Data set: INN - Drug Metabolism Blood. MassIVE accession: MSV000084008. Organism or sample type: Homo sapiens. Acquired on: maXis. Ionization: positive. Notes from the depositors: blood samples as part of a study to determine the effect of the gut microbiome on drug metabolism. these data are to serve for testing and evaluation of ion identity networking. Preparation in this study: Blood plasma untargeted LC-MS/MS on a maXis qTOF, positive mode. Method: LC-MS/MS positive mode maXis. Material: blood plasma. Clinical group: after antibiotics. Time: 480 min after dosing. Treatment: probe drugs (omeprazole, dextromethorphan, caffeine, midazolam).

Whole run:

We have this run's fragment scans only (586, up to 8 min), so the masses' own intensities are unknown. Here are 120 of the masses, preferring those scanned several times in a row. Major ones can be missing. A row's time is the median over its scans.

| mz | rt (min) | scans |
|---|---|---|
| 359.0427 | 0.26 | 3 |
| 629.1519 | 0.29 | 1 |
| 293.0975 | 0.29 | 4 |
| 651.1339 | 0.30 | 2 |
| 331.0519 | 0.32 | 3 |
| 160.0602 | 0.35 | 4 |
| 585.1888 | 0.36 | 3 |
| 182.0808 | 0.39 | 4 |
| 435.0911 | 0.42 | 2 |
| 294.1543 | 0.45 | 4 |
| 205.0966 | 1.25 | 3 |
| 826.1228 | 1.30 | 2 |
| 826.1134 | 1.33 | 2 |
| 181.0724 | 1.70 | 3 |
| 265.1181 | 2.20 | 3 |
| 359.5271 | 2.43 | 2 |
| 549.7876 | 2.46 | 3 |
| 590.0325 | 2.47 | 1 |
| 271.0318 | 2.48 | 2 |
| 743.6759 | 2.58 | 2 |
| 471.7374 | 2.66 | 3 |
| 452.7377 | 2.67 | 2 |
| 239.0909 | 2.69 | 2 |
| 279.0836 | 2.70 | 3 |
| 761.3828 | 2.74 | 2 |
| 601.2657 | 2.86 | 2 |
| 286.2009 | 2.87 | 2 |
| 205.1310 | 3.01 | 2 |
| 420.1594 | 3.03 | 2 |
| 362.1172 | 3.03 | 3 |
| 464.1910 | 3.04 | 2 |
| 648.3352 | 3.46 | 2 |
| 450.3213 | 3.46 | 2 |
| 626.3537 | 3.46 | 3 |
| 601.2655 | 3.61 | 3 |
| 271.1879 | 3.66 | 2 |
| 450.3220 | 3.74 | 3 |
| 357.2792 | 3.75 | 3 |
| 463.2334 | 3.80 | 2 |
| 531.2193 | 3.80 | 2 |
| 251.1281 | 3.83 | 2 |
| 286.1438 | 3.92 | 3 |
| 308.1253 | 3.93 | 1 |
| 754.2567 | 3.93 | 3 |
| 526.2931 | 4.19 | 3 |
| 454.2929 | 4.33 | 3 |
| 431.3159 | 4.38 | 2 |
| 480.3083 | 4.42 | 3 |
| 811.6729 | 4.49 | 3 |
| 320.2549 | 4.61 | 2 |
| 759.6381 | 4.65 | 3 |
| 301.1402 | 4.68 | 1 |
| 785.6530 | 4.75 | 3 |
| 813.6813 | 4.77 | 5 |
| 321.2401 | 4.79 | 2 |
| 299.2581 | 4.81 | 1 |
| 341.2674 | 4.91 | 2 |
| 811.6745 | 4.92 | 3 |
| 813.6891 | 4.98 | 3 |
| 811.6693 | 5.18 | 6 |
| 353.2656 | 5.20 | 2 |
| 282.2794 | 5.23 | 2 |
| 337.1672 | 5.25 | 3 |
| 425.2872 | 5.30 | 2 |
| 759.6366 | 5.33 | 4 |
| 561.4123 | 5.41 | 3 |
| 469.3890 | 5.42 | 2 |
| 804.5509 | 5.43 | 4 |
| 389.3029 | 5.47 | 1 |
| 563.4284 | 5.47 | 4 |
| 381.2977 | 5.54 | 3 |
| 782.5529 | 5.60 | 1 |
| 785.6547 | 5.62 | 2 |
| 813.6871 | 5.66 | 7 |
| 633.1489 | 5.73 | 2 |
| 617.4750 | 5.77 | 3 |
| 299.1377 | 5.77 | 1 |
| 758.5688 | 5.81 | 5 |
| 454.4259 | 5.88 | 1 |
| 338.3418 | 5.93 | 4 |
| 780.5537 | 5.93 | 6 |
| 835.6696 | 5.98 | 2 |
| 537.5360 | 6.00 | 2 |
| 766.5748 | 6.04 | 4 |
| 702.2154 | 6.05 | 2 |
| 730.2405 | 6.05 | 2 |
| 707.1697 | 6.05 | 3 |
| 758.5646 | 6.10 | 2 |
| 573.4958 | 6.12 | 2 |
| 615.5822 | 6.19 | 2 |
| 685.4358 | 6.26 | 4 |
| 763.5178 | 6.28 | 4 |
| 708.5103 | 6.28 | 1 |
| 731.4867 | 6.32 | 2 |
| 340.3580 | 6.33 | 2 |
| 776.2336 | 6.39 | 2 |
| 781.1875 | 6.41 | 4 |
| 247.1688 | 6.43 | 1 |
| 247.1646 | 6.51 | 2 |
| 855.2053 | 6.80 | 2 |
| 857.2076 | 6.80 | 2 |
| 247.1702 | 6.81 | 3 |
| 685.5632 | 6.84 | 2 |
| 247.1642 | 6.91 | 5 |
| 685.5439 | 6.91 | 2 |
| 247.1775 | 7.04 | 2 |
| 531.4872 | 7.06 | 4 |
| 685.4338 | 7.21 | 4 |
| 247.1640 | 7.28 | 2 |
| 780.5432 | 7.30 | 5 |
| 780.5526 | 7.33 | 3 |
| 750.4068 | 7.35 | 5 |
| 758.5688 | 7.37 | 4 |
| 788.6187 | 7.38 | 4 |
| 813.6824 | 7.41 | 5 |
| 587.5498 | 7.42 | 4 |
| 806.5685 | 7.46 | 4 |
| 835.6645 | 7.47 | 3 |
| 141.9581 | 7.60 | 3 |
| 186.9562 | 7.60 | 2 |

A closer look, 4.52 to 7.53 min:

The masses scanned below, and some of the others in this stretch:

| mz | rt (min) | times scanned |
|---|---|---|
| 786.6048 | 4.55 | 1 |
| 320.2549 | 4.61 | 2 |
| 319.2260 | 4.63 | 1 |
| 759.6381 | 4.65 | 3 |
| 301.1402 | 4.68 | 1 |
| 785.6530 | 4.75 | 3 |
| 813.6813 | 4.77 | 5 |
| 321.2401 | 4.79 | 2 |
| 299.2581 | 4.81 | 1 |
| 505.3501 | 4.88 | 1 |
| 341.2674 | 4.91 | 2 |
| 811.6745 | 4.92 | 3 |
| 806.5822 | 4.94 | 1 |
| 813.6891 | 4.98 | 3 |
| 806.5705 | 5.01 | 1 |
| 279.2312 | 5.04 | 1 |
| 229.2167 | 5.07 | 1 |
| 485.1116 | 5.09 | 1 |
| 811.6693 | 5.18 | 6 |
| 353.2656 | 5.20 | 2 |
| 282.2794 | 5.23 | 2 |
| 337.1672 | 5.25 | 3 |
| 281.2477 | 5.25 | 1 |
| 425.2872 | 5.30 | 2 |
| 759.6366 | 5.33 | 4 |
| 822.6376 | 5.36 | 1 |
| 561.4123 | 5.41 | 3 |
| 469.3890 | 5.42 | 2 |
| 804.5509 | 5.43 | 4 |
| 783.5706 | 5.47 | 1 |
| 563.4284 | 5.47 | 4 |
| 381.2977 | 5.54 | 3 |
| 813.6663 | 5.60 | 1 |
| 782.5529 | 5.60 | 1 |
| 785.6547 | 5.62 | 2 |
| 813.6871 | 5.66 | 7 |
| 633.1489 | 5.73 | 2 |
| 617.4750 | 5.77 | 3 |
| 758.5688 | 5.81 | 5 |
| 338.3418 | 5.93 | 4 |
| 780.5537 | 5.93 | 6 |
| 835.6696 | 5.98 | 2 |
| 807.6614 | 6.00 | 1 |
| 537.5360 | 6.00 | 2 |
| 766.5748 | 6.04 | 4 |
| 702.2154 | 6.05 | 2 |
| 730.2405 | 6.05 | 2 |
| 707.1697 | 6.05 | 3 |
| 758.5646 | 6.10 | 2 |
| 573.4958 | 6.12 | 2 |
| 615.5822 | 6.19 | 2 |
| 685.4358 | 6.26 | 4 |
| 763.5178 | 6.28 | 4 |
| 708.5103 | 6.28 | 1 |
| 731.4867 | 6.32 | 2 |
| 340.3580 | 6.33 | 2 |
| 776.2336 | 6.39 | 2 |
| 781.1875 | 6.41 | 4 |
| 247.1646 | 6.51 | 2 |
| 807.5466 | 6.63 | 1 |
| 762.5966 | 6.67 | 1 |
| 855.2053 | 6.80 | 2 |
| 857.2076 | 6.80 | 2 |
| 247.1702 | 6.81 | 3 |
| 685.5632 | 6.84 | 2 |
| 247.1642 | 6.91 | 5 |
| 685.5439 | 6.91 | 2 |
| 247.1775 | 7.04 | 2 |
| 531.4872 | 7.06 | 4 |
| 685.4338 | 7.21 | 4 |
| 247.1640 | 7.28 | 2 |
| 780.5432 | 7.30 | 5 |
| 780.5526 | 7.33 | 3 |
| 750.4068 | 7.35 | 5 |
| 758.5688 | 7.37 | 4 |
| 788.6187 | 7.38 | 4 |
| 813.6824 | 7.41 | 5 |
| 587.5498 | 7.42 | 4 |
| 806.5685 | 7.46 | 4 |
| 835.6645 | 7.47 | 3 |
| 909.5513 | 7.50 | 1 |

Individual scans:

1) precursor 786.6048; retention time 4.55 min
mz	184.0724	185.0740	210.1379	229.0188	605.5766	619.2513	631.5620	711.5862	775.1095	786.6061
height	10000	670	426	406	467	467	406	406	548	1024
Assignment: phosphatidylcholine; PC 36:2; C44H84NO8P; [M+H]+.
Peak assignments: 184.0724 C5H15NO4P+; 786.6061 precursor

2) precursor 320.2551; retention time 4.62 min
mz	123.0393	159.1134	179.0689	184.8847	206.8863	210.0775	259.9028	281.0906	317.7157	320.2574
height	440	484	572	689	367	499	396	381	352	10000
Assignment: Tentative composition C20H34NO2+. A better scan would help confirm this.

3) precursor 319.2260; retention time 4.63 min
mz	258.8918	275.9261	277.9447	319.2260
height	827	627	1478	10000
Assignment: Tentative composition C20H31O3+. A better scan would help confirm this.

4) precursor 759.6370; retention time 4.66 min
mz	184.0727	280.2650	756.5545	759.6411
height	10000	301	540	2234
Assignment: sphingomyelin; SM 38:1;O2; C43H87N2O6P; [M+H]+. Sum composition; the individual chains are not resolved.
Peak assignments: 184.0727 C5H15NO4P+; 759.6411 precursor

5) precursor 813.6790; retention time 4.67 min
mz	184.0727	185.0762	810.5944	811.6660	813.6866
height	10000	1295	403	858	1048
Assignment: Probably SM 42:2;O2, C47H93N2O6P, as [M+H]+. Confidence 0.86.
Peak assignments: 184.0727 C5H15NO4P+; 813.6866 precursor

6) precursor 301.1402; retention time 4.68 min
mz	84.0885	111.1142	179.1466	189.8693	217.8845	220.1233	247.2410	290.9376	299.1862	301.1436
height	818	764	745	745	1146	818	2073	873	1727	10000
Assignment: Tentative composition C16H22NaO4+. A better scan would help confirm this.

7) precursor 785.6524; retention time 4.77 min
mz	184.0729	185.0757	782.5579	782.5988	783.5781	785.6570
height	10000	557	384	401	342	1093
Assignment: Lipid: SM 40:2;O2 (C45H89N2O6P, [M+H]+). Only the total of carbons and double bonds is known.
Peak assignments: 184.0729 C5H15NO4P+; 785.6570 precursor

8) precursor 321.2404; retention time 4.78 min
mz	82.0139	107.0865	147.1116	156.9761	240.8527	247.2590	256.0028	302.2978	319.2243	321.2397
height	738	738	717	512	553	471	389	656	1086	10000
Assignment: Composition C20H33O3+; not identified further. A better scan would help confirm this.

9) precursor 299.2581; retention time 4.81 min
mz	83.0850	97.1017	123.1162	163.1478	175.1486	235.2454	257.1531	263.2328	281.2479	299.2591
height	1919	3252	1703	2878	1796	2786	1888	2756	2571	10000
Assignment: Tentative composition C18H35O3+.

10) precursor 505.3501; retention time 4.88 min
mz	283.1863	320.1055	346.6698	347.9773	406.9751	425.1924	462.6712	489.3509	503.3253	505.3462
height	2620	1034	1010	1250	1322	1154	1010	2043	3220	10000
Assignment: Tentative composition C28H50NaO6+. A better scan would help confirm this.

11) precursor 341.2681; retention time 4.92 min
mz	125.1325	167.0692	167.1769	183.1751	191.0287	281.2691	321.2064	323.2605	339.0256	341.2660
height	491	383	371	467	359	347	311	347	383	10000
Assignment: Tentative composition C20H37O4+.

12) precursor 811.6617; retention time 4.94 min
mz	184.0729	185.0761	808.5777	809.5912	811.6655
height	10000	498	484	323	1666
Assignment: Tentatively the lipid SM 42:3;O2 (C47H91N2O6P, [M+H]+). Confidence 0.57.
Peak assignments: 184.0729 C5H15NO4P+; 811.6655 precursor

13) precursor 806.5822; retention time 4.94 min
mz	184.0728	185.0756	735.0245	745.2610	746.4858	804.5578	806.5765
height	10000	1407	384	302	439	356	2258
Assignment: Tentative composition C45H86KNO6P+. Another ion of the same compound would help confirm this. Confidence 0.72.

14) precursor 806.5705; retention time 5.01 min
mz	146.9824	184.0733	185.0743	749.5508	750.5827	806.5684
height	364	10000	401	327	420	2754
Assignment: C46H81NO8P+; most likely C46H80NO8P as [M+H]+. No structure assigned. Confidence 0.90.
Peak assignments: 184.0733 C5H15NO4P+; 806.5684 precursor

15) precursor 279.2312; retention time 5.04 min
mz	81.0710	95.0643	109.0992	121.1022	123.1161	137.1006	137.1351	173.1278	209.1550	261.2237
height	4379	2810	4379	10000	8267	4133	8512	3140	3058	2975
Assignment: Low-mass fragments fit 121.1022 C9H13+, 81.0710 C6H9+.

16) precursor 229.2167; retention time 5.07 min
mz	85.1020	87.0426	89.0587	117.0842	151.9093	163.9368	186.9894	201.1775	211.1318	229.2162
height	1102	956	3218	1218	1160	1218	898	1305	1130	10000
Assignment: C14H29O2+; most likely C14H28O2 as [M+H]+. No structure assigned.

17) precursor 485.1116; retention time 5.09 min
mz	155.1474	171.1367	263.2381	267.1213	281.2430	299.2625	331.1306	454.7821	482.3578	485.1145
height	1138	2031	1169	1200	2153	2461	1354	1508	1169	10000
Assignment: Tentative composition C23H21F3N2NaO3S+. Another ion of the same compound would help confirm this.

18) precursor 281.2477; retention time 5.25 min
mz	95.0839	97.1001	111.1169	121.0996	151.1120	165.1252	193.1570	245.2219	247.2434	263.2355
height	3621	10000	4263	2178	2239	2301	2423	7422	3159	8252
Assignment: Composition C18H33O2+; not identified further. Confidence 1.00.
Peak assignments: 95.0839 C7H11+; 97.1001 C7H13+; 111.1169 C8H15+; 121.0996 C9H13+; 151.1120 C10H15O+; 193.1570 C13H21O+; 263.2355 C18H31O+

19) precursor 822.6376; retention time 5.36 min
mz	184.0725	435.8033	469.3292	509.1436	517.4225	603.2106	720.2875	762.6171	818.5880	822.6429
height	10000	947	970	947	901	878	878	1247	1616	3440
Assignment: [M+H]+ of PC O-40:5, C48H88NO7P (rule-based lipid annotation).
Peak assignments: 184.0725 C5H15NO4P+; 469.3292 C23H50O7P+; 762.6171 C46H85NO5P+; 822.6429 precursor

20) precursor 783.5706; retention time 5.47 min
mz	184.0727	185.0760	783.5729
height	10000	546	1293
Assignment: Probably PC 36:4, C44H80NO8P, as [M+H]+. The selected precursor is its M+1 isotope peak. Confidence 0.82.

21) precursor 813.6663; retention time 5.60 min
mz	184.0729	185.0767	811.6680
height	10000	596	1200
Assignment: Tentatively the lipid SM 42:3;O2 (C47H91N2O6P, [M+H]+). The selected precursor is its M+2 isotope peak. Confidence 0.59.

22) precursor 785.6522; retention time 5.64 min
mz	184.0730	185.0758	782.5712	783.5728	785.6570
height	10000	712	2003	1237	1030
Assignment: SM 40:2;O2, C45H89N2O6P, [M+H]+; sphingomyelin by its class-specific fragments.
Peak assignments: 184.0730 C5H15NO4P+; 785.6570 precursor

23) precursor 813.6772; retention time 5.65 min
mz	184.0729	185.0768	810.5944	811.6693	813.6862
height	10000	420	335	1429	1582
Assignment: [M+H]+ of SM 42:2;O2, C47H93N2O6P. Confidence 0.94.
Peak assignments: 184.0729 C5H15NO4P+; 813.6862 precursor

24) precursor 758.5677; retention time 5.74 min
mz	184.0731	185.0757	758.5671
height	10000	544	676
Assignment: Level 3: PC 34:2 | C42H80NO8P | [M+H]+.
Peak assignments: 184.0731 C5H15NO4P+; 758.5671 precursor

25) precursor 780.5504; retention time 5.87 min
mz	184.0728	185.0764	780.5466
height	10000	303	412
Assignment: phosphatidylcholine; PC 36:5; C44H78NO8P; [M+H]+.
Peak assignments: 184.0728 C5H15NO4P+; 780.5466 precursor

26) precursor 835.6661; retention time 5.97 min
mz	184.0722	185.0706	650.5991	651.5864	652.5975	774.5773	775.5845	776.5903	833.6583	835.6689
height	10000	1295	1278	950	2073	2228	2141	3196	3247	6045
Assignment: Tentative composition C49H92N2O6P+. Confidence 0.58.
Peak assignments: 184.0722 C5H15NO4P+; 776.5903 C46H83NO6P+; 835.6689 precursor

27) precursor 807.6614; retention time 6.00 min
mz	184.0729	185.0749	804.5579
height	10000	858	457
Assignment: Tentative composition C44H92N2O8P+. Confidence 0.85.
Peak assignments: 184.0729 C5H15NO4P+

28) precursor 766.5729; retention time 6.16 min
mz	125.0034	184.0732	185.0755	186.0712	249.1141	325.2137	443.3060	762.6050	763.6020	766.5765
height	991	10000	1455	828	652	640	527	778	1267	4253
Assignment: Lipid: PC O-36:5 (C44H80NO7P, [M+H]+). Only the total of carbons and double bonds is known.
Peak assignments: 184.0732 C5H15NO4P+; 249.1141 C14H17O4+; 766.5765 precursor

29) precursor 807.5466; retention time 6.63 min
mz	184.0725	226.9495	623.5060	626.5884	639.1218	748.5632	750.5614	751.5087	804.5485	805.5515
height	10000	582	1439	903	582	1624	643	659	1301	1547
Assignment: Tentative composition C45H77NO9P+. The selected precursor is its M+1 isotope peak. Confidence 0.53.

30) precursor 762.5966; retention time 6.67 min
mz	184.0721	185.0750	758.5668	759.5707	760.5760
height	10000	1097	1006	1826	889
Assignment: Probably PC 34:0, C42H84NO8P, as [M+H]+. Confidence 0.89.
Peak assignments: 184.0721 C5H15NO4P+

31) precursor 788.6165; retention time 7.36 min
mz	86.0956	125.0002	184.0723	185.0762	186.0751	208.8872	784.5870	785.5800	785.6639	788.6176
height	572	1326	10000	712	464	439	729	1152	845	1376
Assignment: PC 36:1, C44H86NO8P, [M+H]+; phosphatidylcholine by its class-specific fragments.
Peak assignments: 86.0956 C5H12N+; 125.0002 C2H6O4P+; 184.0723 C5H15NO4P+; 788.6176 precursor

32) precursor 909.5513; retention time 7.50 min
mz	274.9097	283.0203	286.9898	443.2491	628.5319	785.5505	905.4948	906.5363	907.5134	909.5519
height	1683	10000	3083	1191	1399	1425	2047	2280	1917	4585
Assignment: Tentative composition C47H83NaO13P+. Confidence 0.58.

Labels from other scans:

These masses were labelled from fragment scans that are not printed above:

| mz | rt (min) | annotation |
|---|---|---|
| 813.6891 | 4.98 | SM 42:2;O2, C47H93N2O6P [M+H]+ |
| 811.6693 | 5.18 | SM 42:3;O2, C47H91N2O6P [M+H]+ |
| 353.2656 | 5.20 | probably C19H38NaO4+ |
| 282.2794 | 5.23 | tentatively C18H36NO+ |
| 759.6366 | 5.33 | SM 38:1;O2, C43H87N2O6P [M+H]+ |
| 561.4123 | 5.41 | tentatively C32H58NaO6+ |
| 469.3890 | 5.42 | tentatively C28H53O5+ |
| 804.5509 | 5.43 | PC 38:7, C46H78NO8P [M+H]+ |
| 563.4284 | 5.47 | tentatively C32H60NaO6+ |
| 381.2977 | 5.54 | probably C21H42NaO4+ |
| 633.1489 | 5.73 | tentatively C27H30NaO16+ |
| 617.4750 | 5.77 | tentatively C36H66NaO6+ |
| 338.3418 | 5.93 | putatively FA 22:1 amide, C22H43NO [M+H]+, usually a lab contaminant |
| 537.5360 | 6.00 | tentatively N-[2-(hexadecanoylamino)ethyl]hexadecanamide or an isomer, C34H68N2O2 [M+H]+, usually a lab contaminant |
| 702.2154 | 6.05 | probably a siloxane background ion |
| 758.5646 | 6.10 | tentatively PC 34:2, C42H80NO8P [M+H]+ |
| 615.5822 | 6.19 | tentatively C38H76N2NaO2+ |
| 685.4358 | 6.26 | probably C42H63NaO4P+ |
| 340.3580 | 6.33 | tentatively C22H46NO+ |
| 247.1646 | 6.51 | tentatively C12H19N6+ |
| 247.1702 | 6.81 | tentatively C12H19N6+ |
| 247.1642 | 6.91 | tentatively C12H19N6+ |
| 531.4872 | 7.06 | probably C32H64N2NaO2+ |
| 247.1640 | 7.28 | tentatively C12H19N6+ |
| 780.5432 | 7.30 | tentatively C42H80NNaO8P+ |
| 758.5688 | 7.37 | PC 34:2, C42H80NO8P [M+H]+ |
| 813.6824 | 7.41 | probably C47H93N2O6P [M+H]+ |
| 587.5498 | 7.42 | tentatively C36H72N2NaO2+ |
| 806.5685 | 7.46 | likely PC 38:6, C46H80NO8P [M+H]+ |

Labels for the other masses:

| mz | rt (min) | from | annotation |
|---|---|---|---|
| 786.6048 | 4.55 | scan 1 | PC 36:2, C44H84NO8P [M+H]+ |
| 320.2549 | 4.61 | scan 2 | tentatively C20H34NO2+ |
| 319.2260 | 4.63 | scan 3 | tentatively C20H31O3+ |
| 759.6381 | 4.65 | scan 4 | SM 38:1;O2, C43H87N2O6P [M+H]+ |
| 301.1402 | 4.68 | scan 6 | tentatively C16H22NaO4+ |
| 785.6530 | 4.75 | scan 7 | SM 40:2;O2, C45H89N2O6P [M+H]+ |
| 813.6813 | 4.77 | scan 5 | likely SM 42:2;O2, C47H93N2O6P [M+H]+ |
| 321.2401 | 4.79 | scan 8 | probably C20H33O3+ |
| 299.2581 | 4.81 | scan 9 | tentatively C18H35O3+ |
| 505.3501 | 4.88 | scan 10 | tentatively C28H50NaO6+ |
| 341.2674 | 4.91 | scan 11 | tentatively C20H37O4+ |
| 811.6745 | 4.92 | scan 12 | tentatively SM 42:3;O2, C47H91N2O6P [M+H]+ |
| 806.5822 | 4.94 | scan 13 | tentatively C45H86KNO6P+ |
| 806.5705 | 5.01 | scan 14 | probably C46H80NO8P [M+H]+ |
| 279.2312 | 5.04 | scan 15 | unknown |
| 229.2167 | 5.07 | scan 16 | probably C14H28O2 [M+H]+ |
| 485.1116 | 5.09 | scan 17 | tentatively C23H21F3N2NaO3S+ |
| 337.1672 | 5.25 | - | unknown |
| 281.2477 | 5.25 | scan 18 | C18H33O2+ |
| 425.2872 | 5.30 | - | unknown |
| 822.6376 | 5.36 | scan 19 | PC O-40:5, C48H88NO7P [M+H]+ |
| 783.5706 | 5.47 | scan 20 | perhaps an isotope peak of C44H81NO8P+ |
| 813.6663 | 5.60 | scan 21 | perhaps an isotope peak of C47H92N2O6P+ |
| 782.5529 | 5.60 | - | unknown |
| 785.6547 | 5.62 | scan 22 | SM 40:2;O2, C45H89N2O6P [M+H]+ |
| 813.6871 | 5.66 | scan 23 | SM 42:2;O2, C47H93N2O6P [M+H]+ |
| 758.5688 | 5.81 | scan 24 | PC 34:2, C42H80NO8P [M+H]+ |
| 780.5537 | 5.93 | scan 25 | PC 36:5, C44H78NO8P [M+H]+ |
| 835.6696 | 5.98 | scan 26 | tentatively C49H92N2O6P+ |
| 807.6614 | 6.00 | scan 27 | tentatively C44H92N2O8P+ |
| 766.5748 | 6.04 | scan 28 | PC O-36:5, C44H80NO7P [M+H]+ |
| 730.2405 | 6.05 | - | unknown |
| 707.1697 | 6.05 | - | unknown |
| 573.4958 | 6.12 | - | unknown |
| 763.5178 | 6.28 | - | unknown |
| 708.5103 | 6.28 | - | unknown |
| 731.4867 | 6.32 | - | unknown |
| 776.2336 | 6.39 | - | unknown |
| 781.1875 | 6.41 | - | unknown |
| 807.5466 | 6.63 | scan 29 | perhaps an isotope peak of C45H77NO9P+ |
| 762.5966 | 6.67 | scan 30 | likely PC 34:0, C42H84NO8P [M+H]+ |
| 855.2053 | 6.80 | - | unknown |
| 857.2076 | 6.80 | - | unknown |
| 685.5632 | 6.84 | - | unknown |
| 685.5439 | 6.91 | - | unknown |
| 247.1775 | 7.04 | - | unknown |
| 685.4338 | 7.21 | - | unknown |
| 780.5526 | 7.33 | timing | probably [M+Na]+ of the molecule that gives 758.5688 (PC 34:2) |
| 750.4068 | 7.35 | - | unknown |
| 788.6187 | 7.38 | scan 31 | PC 36:1, C44H86NO8P [M+H]+ |
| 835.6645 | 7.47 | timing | probably [M+Na]+ of the molecule that gives 813.6824 (C47H93N2O6P) |
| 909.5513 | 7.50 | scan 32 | tentatively C47H83NaO13P+ |

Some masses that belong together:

- At 7.37 min, 2 masses probably come from one molecule, PC 34:2 (C42H80NO8P): 758.5688 [M+H]+ and 780.5526 [M+Na]+.
- At 7.41 min, 2 masses probably come from one molecule, C47H93N2O6P: 813.6824 [M+H]+ and 835.6645 [M+Na]+.